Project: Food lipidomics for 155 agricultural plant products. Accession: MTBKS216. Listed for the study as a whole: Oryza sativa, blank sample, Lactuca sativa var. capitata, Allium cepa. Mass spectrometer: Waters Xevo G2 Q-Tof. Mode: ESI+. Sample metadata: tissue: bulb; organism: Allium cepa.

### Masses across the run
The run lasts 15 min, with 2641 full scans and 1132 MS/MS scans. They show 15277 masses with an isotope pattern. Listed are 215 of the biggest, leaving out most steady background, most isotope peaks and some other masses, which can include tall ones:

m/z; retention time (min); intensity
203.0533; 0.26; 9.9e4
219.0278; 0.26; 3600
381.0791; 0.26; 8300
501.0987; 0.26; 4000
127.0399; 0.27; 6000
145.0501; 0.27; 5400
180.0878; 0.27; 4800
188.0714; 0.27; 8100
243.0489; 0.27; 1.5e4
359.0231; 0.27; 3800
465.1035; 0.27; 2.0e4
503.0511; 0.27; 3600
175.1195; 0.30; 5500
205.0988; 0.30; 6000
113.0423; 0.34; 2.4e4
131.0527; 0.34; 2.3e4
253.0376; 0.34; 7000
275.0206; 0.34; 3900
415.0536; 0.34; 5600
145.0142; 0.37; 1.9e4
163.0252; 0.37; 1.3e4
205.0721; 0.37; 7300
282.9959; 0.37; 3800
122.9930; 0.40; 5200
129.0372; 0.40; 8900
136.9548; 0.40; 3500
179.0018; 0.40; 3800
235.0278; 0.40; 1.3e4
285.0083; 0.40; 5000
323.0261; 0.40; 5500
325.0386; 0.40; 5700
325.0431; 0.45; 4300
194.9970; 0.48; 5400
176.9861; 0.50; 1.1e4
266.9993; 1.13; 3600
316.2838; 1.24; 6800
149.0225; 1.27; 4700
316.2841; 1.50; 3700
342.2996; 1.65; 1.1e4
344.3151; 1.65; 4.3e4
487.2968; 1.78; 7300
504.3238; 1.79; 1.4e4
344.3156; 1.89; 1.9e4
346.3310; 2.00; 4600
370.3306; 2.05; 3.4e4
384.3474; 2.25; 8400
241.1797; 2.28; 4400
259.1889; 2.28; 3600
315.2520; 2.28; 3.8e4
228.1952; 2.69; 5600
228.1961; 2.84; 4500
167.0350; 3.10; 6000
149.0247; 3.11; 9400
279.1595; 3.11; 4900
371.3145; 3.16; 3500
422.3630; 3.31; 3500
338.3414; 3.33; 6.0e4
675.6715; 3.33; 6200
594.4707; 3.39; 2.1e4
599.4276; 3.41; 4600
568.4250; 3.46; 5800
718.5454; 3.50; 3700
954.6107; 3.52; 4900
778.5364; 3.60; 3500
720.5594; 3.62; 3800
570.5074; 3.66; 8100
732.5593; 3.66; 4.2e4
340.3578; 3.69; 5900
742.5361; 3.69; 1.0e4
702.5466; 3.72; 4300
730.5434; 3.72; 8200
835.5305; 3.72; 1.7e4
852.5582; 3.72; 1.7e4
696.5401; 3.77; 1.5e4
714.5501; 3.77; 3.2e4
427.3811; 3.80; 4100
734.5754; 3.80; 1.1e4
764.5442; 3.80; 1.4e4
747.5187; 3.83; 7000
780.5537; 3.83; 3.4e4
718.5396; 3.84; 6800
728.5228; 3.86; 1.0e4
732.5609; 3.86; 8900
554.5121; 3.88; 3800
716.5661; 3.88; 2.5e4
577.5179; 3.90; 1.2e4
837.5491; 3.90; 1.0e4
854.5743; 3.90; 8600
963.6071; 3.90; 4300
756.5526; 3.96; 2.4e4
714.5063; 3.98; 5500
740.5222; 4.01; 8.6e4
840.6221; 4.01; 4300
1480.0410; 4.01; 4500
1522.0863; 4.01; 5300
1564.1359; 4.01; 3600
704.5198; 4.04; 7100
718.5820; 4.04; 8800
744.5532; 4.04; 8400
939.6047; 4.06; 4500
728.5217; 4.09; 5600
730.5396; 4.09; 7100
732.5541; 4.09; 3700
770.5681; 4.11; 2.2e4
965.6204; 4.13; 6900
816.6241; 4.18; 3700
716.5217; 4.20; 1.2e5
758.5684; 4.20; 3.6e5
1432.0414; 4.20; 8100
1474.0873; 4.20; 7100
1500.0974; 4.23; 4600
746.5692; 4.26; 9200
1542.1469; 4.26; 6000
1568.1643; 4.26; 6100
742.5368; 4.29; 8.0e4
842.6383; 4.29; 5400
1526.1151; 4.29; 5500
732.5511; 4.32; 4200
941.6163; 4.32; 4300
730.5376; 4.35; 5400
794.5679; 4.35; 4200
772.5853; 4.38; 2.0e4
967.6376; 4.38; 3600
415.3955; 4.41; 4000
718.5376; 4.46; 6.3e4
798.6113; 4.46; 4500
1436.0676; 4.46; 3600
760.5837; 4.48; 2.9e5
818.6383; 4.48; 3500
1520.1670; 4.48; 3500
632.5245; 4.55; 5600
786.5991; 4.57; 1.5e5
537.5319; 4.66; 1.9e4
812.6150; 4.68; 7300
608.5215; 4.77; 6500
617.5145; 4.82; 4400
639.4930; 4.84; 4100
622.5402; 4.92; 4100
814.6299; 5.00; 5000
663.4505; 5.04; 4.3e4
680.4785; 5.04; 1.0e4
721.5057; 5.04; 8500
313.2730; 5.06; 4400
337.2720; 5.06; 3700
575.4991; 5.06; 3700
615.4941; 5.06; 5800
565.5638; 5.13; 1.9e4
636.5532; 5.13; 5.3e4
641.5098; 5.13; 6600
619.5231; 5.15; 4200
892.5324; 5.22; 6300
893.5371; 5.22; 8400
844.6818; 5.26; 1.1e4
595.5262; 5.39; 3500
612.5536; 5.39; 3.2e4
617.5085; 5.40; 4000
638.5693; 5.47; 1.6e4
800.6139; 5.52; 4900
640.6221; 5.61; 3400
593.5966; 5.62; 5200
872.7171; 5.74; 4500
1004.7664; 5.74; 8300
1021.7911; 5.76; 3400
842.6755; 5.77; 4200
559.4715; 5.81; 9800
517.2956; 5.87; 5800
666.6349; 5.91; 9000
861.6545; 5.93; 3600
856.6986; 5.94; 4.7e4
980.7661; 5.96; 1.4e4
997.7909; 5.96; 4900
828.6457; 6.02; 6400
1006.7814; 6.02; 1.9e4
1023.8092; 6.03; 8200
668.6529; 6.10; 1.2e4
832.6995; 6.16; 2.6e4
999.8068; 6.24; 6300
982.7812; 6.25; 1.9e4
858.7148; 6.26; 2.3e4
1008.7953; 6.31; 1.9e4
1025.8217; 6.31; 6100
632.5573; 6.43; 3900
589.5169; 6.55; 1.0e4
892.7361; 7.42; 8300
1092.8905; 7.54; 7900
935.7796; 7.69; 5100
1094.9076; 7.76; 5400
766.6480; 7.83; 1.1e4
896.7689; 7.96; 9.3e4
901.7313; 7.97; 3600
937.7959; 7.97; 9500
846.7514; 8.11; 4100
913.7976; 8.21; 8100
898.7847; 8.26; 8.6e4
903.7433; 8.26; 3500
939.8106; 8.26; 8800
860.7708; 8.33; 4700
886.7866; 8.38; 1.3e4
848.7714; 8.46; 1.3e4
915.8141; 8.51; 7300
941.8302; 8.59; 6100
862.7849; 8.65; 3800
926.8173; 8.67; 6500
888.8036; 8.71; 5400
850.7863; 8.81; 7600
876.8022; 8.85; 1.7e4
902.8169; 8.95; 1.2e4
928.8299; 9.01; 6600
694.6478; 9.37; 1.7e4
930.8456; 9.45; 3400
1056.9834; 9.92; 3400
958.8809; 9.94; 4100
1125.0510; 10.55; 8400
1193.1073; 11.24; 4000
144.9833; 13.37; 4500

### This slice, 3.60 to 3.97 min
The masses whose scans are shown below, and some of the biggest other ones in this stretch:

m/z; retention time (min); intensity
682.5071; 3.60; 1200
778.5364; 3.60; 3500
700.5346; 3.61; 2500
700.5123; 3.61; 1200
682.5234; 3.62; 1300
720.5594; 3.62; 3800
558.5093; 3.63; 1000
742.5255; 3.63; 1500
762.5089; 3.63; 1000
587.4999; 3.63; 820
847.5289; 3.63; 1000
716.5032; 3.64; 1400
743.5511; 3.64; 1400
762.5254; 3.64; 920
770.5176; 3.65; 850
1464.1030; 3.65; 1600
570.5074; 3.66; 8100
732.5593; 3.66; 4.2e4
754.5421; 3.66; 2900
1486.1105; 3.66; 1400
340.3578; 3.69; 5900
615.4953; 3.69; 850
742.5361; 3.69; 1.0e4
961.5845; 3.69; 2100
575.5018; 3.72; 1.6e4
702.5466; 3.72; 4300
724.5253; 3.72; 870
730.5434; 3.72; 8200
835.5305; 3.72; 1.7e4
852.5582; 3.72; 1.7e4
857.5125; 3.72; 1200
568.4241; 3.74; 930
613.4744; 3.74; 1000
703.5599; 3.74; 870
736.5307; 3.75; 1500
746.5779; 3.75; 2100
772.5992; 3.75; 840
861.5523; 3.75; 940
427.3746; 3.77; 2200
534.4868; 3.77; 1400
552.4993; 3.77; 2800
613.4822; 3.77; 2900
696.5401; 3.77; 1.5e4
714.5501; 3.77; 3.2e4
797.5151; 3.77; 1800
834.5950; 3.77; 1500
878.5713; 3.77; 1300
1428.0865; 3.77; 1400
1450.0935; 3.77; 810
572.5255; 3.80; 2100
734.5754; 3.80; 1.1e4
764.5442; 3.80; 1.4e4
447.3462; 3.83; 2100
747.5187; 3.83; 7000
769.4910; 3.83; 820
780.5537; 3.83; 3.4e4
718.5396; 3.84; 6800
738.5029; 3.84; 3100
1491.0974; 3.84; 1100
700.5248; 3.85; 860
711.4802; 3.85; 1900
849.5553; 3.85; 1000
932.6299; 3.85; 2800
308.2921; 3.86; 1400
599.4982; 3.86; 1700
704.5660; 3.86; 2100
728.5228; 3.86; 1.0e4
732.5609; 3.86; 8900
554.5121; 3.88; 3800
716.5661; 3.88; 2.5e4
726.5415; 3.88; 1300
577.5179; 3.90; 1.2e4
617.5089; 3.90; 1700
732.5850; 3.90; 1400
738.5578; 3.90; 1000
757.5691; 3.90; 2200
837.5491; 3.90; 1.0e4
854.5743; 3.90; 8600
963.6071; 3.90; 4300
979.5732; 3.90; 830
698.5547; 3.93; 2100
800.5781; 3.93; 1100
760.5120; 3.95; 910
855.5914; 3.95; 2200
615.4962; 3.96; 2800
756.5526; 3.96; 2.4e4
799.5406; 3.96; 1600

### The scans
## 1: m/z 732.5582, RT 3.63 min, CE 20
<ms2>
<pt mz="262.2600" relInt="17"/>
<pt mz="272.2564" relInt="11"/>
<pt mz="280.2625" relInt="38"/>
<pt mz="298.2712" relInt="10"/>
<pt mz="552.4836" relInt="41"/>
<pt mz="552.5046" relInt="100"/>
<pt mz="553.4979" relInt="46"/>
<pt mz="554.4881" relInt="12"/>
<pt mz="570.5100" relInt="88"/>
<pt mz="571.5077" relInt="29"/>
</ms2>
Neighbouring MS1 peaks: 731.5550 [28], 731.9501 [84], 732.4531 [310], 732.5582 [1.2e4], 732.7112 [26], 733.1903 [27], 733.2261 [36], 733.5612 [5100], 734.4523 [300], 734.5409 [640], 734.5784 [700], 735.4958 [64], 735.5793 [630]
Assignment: Likely formula C40H77NO10 ([M+H]+, ion C40H78NO10+).
Annotated peaks: 571.5077 C38H67O3+ | 570.5100 C34H68NO5+ | 553.4979 C38H65O2+ | 552.5046 C34H66NO4+ | 552.4836 C37H62NO2+ | 298.2712 C18H36NO2+ | 280.2625 C18H34NO+ | 272.2564 C16H34NO2+

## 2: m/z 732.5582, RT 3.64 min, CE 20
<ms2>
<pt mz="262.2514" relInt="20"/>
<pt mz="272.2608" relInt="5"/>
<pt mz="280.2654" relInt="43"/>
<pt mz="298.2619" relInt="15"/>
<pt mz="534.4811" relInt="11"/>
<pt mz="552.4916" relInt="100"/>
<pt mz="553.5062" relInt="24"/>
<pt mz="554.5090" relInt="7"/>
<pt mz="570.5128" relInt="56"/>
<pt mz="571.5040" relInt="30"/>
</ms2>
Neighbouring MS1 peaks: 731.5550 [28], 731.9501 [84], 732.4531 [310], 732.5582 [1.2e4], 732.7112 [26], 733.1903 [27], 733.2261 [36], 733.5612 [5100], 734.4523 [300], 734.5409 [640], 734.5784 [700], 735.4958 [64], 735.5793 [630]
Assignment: Likely formula C40H77NO10 ([M+H]+, ion C40H78NO10+).
Annotated peaks: 571.5040 C38H67O3+ | 570.5128 C34H68NO5+ | 280.2654 C18H34NO+ | 272.2608 C16H34NO2+ | 262.2514 C18H32N+

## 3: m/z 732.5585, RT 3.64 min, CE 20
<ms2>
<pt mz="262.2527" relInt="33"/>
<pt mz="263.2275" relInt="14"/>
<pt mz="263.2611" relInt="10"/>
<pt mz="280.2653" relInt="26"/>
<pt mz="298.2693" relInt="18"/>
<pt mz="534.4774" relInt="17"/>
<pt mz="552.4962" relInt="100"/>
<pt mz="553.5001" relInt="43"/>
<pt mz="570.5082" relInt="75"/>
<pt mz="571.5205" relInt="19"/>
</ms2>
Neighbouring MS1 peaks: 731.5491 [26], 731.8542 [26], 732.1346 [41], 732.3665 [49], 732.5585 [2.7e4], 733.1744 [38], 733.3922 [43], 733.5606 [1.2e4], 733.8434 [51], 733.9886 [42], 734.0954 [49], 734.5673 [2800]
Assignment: Likely formula C40H77NO10 ([M+H]+, ion C40H78NO10+).
Annotated peaks: 570.5082 C34H68NO5+ | 552.4962 C34H66NO4+ | 534.4774 C30H64NO6+ | 280.2653 C18H34NO+ | 262.2527 C18H32N+

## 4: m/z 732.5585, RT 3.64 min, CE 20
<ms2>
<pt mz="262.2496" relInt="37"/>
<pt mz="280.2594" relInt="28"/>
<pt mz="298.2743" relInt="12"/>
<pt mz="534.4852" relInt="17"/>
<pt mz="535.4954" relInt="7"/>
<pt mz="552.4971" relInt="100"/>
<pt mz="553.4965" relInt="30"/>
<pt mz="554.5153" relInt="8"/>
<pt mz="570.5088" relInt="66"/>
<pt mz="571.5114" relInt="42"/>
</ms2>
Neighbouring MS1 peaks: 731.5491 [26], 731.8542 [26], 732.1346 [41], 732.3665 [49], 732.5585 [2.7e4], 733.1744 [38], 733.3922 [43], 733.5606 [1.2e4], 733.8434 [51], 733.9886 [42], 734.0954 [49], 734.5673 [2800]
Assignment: Likely formula C40H77NO10 ([M+H]+, ion C40H78NO10+).
Annotated peaks: 571.5114 C38H67O3+ | 570.5088 C34H68NO5+ | 554.5153 C34H68NO4+ | 553.4965 C38H65O2+ | 552.4971 C34H66NO4+ | 534.4852 C34H64NO3+ | 298.2743 C18H36NO2+

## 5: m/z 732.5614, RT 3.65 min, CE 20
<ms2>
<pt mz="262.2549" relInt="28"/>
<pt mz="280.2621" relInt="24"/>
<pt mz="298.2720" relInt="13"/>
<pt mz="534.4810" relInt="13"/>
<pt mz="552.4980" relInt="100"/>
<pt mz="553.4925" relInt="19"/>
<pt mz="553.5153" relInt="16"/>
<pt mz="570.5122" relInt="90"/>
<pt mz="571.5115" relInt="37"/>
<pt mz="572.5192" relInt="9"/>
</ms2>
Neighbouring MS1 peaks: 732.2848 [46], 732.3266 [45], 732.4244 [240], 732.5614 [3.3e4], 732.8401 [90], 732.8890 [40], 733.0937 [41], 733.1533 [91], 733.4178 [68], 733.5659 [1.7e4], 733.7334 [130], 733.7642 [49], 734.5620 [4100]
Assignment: Likely formula C40H77NO10 ([M+H]+, ion C40H78NO10+). Likely class: Sphingolipids.
Annotated peaks: 571.5115 C38H67O3+ | 570.5122 C34H68NO5+ | 553.5153 C35H69O4+ | 553.4925 C38H65O2+ | 552.4980 C34H66NO4+ | 298.2720 C18H36NO2+ | 280.2621 C18H34NO+ | 262.2549 C18H32N+

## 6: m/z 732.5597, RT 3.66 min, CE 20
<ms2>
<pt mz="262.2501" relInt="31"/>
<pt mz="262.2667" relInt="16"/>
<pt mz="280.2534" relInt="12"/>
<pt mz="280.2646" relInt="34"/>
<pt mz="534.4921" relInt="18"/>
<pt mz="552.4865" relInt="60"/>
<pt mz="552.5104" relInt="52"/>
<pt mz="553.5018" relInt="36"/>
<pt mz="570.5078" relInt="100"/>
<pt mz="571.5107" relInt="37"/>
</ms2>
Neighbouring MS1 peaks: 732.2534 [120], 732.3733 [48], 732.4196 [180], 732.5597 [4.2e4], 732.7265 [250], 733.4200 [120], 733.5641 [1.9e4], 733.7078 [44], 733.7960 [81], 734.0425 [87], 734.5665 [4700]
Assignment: Likely formula C40H77NO10 ([M+H]+, ion C40H78NO10+). This scan alone may not settle the call.
Annotated peaks: 570.5078 C34H68NO5+ | 553.5018 C38H65O2+ | 552.5104 C38H66NO+ | 534.4921 C34H64NO3+ | 280.2646 C18H34NO+ | 262.2501 C18H32N+

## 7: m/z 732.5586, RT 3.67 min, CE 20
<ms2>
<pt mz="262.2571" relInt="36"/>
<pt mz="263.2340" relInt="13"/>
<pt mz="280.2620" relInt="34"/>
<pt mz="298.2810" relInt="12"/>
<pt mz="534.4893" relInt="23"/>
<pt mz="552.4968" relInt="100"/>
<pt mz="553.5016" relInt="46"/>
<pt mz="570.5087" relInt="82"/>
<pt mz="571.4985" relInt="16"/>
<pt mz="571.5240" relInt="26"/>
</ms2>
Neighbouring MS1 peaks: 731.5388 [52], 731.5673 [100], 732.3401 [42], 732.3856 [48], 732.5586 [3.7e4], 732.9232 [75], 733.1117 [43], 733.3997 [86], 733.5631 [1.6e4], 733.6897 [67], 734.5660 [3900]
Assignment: Likely formula C40H77NO10 ([M+H]+, ion C40H78NO10+). This scan alone may not settle the call.
Annotated peaks: 571.5240 C35H71O5+ | 571.4985 C34H67O6+ | 570.5087 C34H68NO5+ | 552.4968 C34H66NO4+ | 534.4893 C34H64NO3+ | 280.2620 C18H34NO+ | 263.2340 C18H31O+

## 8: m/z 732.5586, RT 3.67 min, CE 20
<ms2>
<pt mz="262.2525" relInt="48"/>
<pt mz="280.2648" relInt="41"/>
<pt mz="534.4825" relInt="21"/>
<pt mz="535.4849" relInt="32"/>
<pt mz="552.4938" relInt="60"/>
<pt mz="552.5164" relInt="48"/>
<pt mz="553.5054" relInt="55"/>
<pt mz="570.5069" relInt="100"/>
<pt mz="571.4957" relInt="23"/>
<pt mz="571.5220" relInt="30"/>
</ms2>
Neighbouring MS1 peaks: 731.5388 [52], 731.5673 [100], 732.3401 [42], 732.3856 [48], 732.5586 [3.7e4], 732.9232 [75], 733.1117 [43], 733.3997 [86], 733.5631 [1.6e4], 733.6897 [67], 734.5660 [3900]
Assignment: Likely formula C40H77NO10 ([M+H]+, ion C40H78NO10+). This scan alone may not settle the call.
Annotated peaks: 571.4957 C34H67O6+ | 570.5069 C34H68NO5+ | 552.5164 C38H66NO+ | 552.4938 C34H66NO4+ | 535.4849 C38H63O+ | 534.4825 C34H64NO3+ | 280.2648 C18H34NO+ | 262.2525 C18H32N+

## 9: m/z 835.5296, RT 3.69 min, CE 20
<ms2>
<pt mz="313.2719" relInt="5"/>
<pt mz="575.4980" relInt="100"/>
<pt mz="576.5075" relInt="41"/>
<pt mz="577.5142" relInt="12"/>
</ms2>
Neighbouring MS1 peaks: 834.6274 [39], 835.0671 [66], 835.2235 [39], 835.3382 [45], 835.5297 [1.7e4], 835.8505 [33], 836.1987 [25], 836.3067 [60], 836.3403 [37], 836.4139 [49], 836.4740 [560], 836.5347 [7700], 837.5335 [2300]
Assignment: Tentatively the lipid PI 34:2 (C43H79O13P, [M+H]+).
Annotated peaks: 313.2719 C19H37O3+

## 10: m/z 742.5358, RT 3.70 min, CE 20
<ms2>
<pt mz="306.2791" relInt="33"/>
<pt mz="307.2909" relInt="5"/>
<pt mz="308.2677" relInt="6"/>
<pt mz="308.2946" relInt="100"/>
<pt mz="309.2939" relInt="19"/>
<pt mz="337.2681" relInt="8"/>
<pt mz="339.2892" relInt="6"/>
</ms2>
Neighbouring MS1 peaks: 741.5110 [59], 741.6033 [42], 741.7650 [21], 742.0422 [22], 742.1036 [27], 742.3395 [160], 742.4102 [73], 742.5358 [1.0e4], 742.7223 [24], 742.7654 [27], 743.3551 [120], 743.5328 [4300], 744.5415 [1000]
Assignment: Likely formula C41H76NO8P ([M+H]+, ion C41H77NO8P+).
Annotated peaks: 339.2892 C21H39O3+ | 308.2946 C20H38NO+ | 306.2791 C20H36NO+

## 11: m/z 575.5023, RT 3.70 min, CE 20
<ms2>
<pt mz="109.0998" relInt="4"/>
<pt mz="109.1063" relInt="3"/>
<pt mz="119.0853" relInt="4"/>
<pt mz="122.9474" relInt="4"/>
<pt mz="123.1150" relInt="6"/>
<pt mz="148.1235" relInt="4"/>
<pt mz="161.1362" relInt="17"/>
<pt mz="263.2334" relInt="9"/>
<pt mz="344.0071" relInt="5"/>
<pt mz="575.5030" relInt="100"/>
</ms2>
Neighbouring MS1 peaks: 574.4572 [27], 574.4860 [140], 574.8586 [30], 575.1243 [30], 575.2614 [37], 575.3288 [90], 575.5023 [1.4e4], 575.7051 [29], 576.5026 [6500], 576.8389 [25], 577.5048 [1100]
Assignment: Appears at about the same time as scan 9, which has this ion among its fragments, so it may be a piece broken off in the ion source. Without that clue: Tentative composition C37H67O4+. This scan alone may not settle the call.

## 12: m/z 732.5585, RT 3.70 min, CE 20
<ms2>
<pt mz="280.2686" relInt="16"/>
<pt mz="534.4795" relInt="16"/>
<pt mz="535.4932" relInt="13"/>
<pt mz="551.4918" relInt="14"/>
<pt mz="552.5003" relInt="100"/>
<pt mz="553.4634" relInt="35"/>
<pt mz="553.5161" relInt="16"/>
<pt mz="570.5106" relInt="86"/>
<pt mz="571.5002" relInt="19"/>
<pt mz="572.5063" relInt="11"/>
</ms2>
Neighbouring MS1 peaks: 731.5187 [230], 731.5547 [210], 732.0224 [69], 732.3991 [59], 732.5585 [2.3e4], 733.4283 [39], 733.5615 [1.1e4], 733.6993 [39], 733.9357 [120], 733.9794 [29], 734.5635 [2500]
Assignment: Likely the lipid HexCer 34:1;O4 (C40H77NO10, [M+H]+).
Annotated peaks: 572.5063 C37H66NO3+ | 570.5106 C34H68NO5+ | 553.5161 C35H69O4+ | 553.4634 C37H61O3+ | 552.5003 C34H66NO4+ | 535.4932 C38H63O+

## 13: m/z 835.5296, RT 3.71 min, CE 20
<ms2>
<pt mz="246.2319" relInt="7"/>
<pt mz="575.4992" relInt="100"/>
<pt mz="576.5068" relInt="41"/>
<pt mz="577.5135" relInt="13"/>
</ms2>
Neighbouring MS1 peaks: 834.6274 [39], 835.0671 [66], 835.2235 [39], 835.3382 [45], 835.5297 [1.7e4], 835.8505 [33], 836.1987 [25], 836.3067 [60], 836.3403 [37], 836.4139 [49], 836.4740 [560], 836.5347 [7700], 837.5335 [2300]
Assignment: Tentatively the lipid PI 34:2 (C43H79O13P, [M+H]+).

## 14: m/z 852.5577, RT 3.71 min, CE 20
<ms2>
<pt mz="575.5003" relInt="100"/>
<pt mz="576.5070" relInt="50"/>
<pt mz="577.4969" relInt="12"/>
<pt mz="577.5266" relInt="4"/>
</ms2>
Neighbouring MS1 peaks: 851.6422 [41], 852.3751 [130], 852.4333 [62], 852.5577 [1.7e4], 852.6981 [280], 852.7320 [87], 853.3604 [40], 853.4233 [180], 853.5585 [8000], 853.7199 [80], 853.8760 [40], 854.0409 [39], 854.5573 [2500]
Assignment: Comes out with scan 9, and the two masses fit one molecule, C43H79O13P, as [M+H]+ there and [M+NH4]+ here. So this ion is probably C43H83NO13P+.
Annotated peaks: 577.5266 C34H74O4P+ | 576.5070 C33H71NO4P+

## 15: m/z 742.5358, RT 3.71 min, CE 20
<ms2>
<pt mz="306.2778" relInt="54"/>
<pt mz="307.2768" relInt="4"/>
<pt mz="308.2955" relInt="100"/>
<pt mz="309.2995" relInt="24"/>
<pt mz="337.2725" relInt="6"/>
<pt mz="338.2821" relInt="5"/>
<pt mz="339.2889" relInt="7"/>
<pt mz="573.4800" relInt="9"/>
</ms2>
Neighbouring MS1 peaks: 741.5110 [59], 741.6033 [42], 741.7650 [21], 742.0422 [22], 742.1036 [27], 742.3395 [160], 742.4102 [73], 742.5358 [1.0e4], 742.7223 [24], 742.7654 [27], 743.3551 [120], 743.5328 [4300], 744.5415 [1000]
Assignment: Likely formula C41H76NO8P ([M+H]+, ion C41H77NO8P+).
Annotated peaks: 339.2889 C21H39O3+ | 337.2725 C21H37O3+ | 308.2955 C20H38NO+ | 306.2778 C20H36NO+

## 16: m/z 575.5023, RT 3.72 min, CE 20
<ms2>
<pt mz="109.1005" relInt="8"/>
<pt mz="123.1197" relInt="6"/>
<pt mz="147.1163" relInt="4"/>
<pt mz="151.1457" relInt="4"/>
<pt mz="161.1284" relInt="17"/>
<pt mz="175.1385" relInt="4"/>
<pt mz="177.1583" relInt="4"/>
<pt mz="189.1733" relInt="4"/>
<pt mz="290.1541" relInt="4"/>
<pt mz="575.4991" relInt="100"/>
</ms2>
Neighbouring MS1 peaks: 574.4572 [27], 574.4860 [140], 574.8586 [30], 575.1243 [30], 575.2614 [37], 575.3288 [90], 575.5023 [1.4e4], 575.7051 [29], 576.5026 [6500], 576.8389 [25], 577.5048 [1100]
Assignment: Comes out with scan 9, which has this ion among its fragments, so it may be a piece broken off in the ion source. Without that clue: Tentative composition C37H67O4+. This scan alone may not settle the call.

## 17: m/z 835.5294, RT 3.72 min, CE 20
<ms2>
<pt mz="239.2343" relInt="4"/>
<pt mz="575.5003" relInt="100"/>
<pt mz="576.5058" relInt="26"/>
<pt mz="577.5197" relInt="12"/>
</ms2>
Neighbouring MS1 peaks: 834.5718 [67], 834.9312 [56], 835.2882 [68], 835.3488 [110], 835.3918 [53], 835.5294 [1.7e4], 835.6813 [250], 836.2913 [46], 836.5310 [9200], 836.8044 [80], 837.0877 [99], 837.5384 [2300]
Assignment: Tentatively the lipid PI 34:2 (C43H79O13P, [M+H]+).
Annotated peaks: 577.5197 C37H69O4+ | 239.2343 C16H31O+

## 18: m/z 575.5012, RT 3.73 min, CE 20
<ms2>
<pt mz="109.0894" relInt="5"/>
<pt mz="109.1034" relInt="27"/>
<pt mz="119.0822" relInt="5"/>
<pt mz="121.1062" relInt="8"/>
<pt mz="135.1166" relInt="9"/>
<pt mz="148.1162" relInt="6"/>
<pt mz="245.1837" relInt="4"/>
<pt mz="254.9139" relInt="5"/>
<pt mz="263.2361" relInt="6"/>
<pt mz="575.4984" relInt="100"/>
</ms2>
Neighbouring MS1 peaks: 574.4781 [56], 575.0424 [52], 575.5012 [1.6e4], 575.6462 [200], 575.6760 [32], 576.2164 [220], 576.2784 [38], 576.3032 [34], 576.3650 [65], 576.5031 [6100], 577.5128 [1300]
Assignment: Elutes with scan 9, which has this ion among its fragments, so it may be a piece formed before the scan. From this scan alone: Tentative composition C37H67O4+. This scan alone may not settle the call.

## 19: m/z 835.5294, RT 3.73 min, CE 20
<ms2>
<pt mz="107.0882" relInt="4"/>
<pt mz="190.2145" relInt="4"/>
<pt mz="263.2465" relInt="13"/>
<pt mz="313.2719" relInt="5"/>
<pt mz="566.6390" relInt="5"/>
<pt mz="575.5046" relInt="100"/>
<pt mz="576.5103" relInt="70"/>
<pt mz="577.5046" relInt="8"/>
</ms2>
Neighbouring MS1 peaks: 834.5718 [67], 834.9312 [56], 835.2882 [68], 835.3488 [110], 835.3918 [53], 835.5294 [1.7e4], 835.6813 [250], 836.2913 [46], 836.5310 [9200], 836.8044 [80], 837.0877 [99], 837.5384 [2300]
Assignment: Tentatively the lipid PI 34:2 (C43H79O13P, [M+H]+).
Annotated peaks: 575.5046 C37H67O4+ | 313.2719 C19H37O3+

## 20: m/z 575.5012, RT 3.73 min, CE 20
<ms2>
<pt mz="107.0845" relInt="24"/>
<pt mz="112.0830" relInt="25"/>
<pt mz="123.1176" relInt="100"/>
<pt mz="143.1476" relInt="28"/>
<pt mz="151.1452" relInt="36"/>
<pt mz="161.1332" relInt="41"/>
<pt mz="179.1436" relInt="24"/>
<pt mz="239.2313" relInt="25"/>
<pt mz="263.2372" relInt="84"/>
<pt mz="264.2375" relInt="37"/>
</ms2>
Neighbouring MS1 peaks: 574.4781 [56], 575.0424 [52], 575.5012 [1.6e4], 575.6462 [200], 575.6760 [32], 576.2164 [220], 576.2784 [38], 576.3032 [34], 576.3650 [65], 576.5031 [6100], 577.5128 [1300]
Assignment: Appears at about the same time as scan 9, whose fragments include this mass, so it may be a piece broken off in the ion source. From this scan alone: Tentative composition C37H67O4+. This scan alone may not settle the call.

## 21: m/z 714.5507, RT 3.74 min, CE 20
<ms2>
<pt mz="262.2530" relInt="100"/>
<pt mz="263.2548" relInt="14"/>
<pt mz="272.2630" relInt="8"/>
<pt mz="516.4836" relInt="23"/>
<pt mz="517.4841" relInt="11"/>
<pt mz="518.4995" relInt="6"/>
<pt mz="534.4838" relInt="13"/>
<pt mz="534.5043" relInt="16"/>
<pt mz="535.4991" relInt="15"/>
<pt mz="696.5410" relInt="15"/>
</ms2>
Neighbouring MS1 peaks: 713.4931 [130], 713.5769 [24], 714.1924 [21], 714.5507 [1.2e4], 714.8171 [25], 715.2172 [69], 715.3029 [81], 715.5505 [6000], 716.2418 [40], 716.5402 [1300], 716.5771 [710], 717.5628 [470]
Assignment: Tentatively the lipid HexCer 34:2;O3 (C40H75NO9, [M+H]+).
Annotated peaks: 696.5410 C40H74NO8+ (loss of H2O) | 534.5043 C38H64N+ | 534.4838 C34H64NO3+ | 262.2530 C18H32N+

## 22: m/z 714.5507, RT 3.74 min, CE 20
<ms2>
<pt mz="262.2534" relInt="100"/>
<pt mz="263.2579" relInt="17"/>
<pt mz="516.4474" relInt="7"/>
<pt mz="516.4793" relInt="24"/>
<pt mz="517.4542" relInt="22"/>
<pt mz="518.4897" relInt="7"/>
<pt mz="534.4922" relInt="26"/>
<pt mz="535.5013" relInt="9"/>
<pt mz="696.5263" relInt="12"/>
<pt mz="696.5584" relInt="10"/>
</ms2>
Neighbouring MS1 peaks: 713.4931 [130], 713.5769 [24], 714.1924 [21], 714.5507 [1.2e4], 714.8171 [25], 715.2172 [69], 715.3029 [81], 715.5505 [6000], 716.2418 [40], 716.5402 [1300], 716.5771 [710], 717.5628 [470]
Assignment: Tentatively the lipid HexCer 34:2;O3 (C40H75NO9, [M+H]+).
Annotated peaks: 534.4922 C34H64NO3+ | 518.4897 C34H64NO2+ | 516.4793 C34H62NO2+ | 262.2534 C18H32N+

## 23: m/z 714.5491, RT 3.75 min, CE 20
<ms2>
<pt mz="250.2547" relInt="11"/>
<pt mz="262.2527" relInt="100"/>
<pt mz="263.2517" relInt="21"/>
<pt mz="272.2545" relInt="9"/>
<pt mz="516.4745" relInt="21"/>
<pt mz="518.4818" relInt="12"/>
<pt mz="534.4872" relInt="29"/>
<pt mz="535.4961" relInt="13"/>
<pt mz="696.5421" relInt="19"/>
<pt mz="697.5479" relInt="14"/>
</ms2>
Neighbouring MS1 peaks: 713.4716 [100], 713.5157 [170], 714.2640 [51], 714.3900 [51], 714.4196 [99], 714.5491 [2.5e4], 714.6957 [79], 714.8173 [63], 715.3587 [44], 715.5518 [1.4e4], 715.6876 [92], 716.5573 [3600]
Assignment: Tentatively the lipid HexCer 34:2;O3 (C40H75NO9, [M+H]+).
Annotated peaks: 696.5421 C40H74NO8+ (loss of H2O) | 534.4872 C34H64NO3+ | 518.4818 C30H64NO5+ | 516.4745 C34H62NO2+ | 262.2527 C18H32N+ | 250.2547 C17H32N+

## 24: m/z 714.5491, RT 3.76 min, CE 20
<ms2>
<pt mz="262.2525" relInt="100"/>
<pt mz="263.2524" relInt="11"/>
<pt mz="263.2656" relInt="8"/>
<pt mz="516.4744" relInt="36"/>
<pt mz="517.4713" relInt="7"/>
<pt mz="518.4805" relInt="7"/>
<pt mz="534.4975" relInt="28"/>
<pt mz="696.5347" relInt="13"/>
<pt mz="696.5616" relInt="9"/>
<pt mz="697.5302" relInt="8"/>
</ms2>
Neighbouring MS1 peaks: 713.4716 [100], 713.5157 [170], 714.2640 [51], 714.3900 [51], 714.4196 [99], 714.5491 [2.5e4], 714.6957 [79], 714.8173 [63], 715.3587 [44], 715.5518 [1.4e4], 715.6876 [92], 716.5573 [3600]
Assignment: Tentatively the lipid HexCer 34:2;O3 (C40H75NO9, [M+H]+).
Annotated peaks: 697.5302 C40H73O9+ (loss of NH3) | 696.5347 C40H74NO8+ (loss of H2O) | 534.4975 C38H64N+ | 516.4744 C34H62NO2+ | 262.2525 C18H32N+

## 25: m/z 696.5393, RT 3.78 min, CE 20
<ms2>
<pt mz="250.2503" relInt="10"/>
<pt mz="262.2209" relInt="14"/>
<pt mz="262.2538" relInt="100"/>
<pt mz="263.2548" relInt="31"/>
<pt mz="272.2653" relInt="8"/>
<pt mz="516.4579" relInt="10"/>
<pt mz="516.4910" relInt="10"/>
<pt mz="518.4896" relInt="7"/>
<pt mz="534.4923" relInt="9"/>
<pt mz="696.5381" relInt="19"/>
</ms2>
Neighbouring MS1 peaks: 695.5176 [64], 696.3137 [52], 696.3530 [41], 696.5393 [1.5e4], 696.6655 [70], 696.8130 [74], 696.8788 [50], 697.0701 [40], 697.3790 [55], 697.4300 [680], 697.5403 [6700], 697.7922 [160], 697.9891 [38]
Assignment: Comes out with scan 21, and the two masses fit one molecule, C40H75NO9, as [M+H]+ there and [M+H-H2O]+ here. So this ion is probably C40H74NO8+.
Annotated peaks: 696.5381 C40H74NO8+ (precursor) | 534.4923 C34H64NO3+ | 518.4896 C34H64NO2+ | 262.2538 C18H32N+ | 250.2503 C17H32N+

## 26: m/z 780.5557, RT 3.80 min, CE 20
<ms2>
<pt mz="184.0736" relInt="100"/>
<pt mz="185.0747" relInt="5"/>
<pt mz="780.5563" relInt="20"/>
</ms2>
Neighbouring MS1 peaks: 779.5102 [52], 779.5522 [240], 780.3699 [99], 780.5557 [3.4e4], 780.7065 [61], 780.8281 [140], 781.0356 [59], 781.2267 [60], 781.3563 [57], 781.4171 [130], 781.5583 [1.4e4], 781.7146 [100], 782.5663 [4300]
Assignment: Likely formula C44H78NO8P ([M+H]+, ion C44H79NO8P+).
Annotated peaks: 780.5563 C44H79NO8P+ (precursor) | 184.0736 C5H15NO4P+

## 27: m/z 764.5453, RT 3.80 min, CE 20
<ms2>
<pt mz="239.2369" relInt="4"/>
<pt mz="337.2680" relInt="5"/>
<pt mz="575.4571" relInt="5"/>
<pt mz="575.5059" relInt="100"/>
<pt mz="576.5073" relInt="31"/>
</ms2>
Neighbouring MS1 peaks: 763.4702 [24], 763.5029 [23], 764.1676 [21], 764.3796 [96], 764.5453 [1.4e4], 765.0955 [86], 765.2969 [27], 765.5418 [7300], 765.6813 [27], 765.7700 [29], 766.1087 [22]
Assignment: Tentative composition C40H79NO10P+.
Annotated peaks: 575.5059 C37H67O4+ | 239.2369 C16H31O+

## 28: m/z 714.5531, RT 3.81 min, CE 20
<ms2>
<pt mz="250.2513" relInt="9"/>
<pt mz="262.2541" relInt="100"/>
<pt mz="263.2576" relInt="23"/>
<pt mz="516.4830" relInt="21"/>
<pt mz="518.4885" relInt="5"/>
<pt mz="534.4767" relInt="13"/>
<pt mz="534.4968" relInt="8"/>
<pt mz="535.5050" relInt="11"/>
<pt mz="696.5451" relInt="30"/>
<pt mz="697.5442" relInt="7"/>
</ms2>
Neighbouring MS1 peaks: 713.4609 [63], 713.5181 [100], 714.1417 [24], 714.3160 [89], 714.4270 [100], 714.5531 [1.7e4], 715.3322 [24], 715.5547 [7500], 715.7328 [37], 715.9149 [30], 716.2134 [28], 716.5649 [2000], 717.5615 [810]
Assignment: Tentatively the lipid HexCer 34:2;O3 (C40H75NO9, [M+H]+).
Annotated peaks: 696.5451 C40H74NO8+ (loss of H2O) | 535.5050 C35H67O3+ | 534.4767 C30H64NO6+ | 516.4830 C34H62NO2+ | 262.2541 C18H32N+ | 250.2513 C17H32N+

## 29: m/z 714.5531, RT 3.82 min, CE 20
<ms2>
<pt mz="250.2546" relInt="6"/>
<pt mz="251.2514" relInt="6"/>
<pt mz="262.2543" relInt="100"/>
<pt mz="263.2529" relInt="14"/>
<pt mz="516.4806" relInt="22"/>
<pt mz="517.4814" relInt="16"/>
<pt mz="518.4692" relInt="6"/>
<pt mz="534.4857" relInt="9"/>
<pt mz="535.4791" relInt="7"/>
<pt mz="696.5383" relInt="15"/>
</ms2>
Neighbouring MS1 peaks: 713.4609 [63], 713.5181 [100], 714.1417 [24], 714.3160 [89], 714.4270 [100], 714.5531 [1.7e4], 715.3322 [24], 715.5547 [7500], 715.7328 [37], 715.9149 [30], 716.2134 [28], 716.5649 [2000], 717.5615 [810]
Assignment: Tentatively the lipid HexCer 34:2;O3 (C40H75NO9, [M+H]+).
Annotated peaks: 696.5383 C40H74NO8+ (loss of H2O) | 534.4857 C34H64NO3+ | 518.4692 C37H60N+ | 516.4806 C34H62NO2+ | 262.2543 C18H32N+ | 250.2546 C17H32N+

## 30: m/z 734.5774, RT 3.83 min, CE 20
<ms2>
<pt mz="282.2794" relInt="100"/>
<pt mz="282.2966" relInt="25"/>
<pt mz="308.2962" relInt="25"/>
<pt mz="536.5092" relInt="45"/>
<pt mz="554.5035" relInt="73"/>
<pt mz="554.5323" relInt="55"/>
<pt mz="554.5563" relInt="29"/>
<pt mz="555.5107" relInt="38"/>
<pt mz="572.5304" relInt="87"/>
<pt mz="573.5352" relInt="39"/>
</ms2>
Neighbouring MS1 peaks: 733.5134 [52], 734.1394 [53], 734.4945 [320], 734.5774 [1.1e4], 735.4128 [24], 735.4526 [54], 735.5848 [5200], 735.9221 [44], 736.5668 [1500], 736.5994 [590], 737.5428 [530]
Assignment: Likely the lipid HexCer 34:0;O4 (C40H79NO10, [M+H]+).
Annotated peaks: 572.5304 C34H70NO5+ | 555.5107 C38H67O2+ | 554.5563 C35H72NO3+ | 554.5323 C38H68NO+ | 536.5092 C34H66NO3+ | 308.2962 C20H38NO+ | 282.2794 C18H36NO+

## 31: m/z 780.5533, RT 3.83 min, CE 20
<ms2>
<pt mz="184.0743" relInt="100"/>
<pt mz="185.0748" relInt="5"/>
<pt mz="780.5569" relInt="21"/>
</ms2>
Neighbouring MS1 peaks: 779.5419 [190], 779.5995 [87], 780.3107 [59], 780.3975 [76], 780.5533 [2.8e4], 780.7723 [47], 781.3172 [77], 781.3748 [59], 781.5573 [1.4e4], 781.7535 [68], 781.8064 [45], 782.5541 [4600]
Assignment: Likely formula C44H78NO8P ([M+H]+, ion C44H79NO8P+). This scan alone may not settle the call.

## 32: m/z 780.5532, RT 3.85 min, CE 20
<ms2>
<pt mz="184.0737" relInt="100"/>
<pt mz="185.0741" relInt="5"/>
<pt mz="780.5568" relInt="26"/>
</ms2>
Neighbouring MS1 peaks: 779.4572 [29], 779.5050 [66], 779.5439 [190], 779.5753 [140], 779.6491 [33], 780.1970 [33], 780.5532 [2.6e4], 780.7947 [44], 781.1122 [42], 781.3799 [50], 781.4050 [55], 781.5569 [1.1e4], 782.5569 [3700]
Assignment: Likely formula C44H78NO8P ([M+H]+, ion C44H79NO8P+). This scan alone may not settle the call.

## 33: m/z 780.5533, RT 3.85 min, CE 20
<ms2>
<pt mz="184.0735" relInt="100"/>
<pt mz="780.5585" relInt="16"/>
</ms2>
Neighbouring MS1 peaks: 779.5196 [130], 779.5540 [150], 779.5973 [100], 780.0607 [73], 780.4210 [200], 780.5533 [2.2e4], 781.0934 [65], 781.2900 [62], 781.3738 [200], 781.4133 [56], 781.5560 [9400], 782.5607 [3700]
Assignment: Likely formula C44H78NO8P ([M+H]+, ion C44H79NO8P+).
Annotated peaks: 780.5585 C44H79NO8P+ (precursor) | 184.0735 C5H15NO4P+

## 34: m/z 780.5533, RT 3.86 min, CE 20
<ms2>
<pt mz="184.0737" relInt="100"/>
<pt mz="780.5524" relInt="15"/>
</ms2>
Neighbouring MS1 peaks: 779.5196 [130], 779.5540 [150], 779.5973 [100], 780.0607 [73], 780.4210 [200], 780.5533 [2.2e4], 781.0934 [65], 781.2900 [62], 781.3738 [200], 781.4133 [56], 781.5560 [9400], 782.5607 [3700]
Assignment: Likely formula C44H78NO8P ([M+H]+, ion C44H79NO8P+).

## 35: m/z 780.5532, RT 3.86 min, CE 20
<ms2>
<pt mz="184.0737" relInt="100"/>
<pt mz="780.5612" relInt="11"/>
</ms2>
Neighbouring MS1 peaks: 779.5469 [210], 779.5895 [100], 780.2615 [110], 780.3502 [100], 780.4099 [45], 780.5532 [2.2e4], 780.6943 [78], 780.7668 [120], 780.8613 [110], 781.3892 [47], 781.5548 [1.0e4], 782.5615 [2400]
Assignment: Likely formula C44H78NO8P ([M+H]+, ion C44H79NO8P+).

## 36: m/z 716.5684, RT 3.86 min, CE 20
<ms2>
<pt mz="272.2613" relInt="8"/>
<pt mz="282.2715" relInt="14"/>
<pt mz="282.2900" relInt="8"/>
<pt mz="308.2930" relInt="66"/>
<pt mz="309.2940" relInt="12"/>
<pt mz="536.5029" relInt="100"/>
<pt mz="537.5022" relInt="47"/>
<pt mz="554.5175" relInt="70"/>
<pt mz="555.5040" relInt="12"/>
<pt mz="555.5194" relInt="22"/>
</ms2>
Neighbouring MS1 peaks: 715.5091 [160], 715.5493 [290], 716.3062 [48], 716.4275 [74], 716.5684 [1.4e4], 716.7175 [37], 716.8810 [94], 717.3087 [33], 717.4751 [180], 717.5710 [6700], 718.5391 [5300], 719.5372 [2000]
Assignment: Likely formula C40H77NO9 ([M+H]+, ion C40H78NO9+).
Annotated peaks: 555.5040 C34H67O5+ | 554.5175 C34H68NO4+ | 537.5022 C38H65O+ | 536.5029 C34H66NO3+ | 308.2930 C20H38NO+ | 272.2613 C16H34NO2+

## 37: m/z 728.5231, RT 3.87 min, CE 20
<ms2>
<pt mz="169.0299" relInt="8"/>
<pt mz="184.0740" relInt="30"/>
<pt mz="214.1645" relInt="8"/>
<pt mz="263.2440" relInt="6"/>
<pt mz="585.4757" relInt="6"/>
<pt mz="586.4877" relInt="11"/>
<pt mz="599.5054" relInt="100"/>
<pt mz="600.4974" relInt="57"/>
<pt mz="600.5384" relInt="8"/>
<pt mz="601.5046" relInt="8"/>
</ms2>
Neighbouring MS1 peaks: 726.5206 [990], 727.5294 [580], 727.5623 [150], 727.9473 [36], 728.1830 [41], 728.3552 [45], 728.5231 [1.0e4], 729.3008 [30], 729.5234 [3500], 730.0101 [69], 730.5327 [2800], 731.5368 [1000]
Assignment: Tentative composition C40H75NO8P+.
Annotated peaks: 600.5384 C39H70NO3+ | 600.4974 C38H66NO4+ | 599.5054 C39H67O4+

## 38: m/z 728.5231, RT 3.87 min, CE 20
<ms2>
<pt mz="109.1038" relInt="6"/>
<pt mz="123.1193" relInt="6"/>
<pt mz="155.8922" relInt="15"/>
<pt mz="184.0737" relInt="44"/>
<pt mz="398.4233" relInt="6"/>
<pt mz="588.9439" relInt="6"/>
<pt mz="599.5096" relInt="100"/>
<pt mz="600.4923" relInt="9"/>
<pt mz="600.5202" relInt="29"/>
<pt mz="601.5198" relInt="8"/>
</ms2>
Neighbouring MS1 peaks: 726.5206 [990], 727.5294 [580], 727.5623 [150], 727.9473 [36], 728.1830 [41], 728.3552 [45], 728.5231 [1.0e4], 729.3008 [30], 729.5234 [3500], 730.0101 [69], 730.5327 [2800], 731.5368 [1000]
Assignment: Tentative composition C40H75NO8P+.

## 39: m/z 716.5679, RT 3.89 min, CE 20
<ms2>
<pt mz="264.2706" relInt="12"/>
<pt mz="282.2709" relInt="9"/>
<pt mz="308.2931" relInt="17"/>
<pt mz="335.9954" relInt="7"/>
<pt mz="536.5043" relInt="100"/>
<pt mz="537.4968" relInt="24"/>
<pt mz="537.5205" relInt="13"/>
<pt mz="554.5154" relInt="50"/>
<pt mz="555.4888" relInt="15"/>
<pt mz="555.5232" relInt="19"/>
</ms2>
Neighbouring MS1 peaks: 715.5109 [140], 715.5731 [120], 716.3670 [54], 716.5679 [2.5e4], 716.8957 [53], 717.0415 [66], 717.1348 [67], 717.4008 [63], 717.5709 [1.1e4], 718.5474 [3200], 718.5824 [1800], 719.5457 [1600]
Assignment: Likely formula C40H77NO9 ([M+H]+, ion C40H78NO9+).
Annotated peaks: 554.5154 C34H68NO4+ | 537.5205 C35H69O3+ | 536.5043 C34H66NO3+ | 308.2931 C20H38NO+ | 264.2706 C18H34N+

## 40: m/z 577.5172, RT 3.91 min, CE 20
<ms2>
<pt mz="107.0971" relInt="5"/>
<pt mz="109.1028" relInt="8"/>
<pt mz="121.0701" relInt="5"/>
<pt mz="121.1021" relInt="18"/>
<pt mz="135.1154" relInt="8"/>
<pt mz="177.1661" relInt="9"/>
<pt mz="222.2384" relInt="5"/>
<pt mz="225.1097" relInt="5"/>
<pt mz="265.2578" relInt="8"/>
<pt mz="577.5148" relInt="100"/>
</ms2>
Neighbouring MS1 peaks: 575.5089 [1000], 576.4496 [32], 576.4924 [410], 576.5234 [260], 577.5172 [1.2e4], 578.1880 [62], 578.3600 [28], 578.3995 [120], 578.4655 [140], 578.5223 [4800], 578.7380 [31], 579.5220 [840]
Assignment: Likely formula C37H70O5 ([M+H-H2O]+, ion C37H69O4+).

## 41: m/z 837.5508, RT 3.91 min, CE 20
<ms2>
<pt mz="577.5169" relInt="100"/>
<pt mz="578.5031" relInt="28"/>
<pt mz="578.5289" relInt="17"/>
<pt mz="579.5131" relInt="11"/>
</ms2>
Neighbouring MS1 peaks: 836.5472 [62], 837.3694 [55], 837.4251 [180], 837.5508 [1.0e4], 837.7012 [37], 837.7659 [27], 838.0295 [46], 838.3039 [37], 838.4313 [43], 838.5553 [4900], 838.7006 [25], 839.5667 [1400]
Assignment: Likely formula C43H81O13P ([M+H]+, ion C43H82O13P+). Likely class: Glycerophospholipids. This scan alone may not settle the call.

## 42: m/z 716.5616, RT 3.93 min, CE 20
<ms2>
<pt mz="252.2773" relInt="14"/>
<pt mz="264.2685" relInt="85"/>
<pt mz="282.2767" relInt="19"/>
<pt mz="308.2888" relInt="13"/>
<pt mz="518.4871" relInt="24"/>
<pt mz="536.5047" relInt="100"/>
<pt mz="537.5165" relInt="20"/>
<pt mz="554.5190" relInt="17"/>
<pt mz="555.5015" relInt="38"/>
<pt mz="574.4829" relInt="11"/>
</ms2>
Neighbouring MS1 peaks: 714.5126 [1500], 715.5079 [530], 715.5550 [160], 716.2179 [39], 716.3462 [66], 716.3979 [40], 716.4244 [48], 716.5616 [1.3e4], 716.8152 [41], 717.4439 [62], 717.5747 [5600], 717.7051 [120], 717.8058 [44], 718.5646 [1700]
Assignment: Likely formula C40H77NO9 ([M+H]+, ion C40H78NO9+).
Annotated peaks: 555.5015 C34H67O5+ | 554.5190 C34H68NO4+ | 536.5047 C34H66NO3+ | 282.2767 C18H36NO+ | 264.2685 C18H34N+

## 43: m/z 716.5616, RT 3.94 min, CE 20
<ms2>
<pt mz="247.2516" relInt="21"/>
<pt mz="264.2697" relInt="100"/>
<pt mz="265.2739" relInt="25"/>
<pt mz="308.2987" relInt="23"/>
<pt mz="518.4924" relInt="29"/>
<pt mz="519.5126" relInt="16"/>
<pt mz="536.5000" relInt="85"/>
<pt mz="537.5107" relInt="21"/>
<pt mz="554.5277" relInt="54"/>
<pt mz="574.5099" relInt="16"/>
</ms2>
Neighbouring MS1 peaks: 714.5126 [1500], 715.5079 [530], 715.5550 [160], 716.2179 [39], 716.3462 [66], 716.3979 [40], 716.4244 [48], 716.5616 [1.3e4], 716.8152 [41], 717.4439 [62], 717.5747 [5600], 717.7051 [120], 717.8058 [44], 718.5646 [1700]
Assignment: Likely formula C40H77NO9 ([M+H]+, ion C40H78NO9+). Likely class: Sphingolipids.
Annotated peaks: 574.5099 C33H68NO6+ | 554.5277 C38H68NO+ | 536.5000 C34H66NO3+ | 519.5126 C35H67O2+ | 518.4924 C34H64NO2+ | 264.2697 C18H34N+

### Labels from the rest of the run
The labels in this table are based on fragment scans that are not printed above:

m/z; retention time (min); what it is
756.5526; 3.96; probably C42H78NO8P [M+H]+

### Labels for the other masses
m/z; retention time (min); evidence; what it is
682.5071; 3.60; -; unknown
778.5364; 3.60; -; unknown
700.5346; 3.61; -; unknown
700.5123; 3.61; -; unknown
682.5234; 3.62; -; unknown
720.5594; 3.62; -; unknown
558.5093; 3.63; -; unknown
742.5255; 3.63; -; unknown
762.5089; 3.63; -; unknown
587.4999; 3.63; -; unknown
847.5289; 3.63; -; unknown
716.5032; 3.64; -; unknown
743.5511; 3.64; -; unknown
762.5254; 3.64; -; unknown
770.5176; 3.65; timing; probably [M+K]+ of the molecule that gives 732.5593 (likely HexCer 34:1;O4)
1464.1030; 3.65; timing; probably [2M+H]+ of the molecule that gives 732.5593 (likely HexCer 34:1;O4)
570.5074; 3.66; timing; probably an in-source fragment of the molecule that gives 732.5593 (likely HexCer 34:1;O4)
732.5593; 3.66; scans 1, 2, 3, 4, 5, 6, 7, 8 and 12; likely HexCer 34:1;O4, C40H77NO10 [M+H]+
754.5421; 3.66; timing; probably [M+Na]+ of the molecule that gives 732.5593 (likely HexCer 34:1;O4)
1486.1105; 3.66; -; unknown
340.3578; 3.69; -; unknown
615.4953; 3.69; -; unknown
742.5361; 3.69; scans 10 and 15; probably C41H76NO8P [M+H]+
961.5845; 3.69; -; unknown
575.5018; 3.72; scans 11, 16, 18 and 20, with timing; C37H67O4+, probably an in-source fragment of the molecule that gives 835.5305 (tentatively PI 34:2)
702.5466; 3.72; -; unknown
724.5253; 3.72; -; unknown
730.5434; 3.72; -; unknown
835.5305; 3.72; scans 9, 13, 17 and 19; tentatively PI 34:2, C43H79O13P [M+H]+
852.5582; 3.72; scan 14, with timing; probably [M+NH4]+ of the molecule that gives 835.5305 (tentatively PI 34:2)
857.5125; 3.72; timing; probably [M+Na]+ of the molecule that gives 835.5305 (tentatively PI 34:2)
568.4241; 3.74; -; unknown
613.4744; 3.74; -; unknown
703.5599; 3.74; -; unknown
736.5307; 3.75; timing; probably [M+Na]+ of the molecule that gives 714.5501 (tentatively HexCer 34:2;O3)
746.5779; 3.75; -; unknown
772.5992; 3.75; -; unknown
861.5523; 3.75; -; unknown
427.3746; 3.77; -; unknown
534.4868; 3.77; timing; probably an in-source fragment of the molecule that gives 714.5501 (tentatively HexCer 34:2;O3)
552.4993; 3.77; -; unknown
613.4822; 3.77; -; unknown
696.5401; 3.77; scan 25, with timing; probably [M+H-H2O]+ of the molecule that gives 714.5501 (tentatively HexCer 34:2;O3)
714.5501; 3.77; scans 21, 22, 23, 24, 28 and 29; tentatively HexCer 34:2;O3, C40H75NO9 [M+H]+
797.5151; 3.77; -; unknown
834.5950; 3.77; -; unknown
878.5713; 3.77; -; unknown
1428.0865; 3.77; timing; probably [2M+H]+ of the molecule that gives 714.5501 (tentatively HexCer 34:2;O3)
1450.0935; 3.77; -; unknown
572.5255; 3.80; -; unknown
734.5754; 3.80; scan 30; likely HexCer 34:0;O4, C40H79NO10 [M+H]+
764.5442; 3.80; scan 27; tentatively C40H79NO10P+
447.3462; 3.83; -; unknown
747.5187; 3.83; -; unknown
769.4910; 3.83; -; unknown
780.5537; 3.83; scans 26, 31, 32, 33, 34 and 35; probably C44H78NO8P [M+H]+
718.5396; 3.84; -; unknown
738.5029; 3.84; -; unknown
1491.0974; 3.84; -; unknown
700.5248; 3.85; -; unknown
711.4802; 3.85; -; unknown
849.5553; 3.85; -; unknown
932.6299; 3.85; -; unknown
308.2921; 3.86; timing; probably an in-source fragment of the molecule that gives 716.5661 (C40H77NO9)
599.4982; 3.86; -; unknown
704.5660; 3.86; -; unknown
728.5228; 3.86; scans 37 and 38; tentatively C40H75NO8P+
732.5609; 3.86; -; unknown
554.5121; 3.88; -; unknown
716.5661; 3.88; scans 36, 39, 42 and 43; probably C40H77NO9 [M+H]+
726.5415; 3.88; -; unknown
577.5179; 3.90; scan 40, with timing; C37H69O4+, probably an in-source fragment of the molecule that gives 837.5491 (C43H81O13P)
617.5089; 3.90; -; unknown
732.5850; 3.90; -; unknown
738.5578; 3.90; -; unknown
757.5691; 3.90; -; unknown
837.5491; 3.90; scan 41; probably C43H81O13P [M+H]+
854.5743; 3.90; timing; probably [M+NH4]+ of the molecule that gives 837.5491 (C43H81O13P)
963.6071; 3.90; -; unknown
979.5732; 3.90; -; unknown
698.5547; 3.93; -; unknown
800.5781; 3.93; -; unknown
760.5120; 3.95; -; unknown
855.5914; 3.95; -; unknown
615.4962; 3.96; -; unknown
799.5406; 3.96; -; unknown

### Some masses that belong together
- At 3.66 min, 5 masses probably come from one molecule, likely HexCer 34:1;O4 (C40H77NO10): 732.5593 [M+H]+, 754.5421 [M+Na]+, 770.5176 [M+K]+, 1464.1030 [2M+H]+ and 570.5074 fragment.
- At 3.72 min, 4 masses probably come from one molecule, tentatively PI 34:2 (C43H79O13P): 835.5305 [M+H]+, 857.5125 [M+Na]+, 852.5582 [M+NH4]+ and 575.5018 fragment.
- At 3.77 min, 5 masses probably come from one molecule, tentatively HexCer 34:2;O3 (C40H75NO9): 714.5501 [M+H]+, 736.5307 [M+Na]+, 696.5401 [M+H-H2O]+, 1428.0865 [2M+H]+ and 534.4868 fragment.
- At 3.88 min, 2 masses probably come from one molecule, C40H77NO9: 716.5661 [M+H]+ and 308.2921 fragment.
- At 3.90 min, 3 masses probably come from one molecule, C43H81O13P: 837.5491 [M+H]+, 854.5743 [M+NH4]+ and 577.5179 fragment.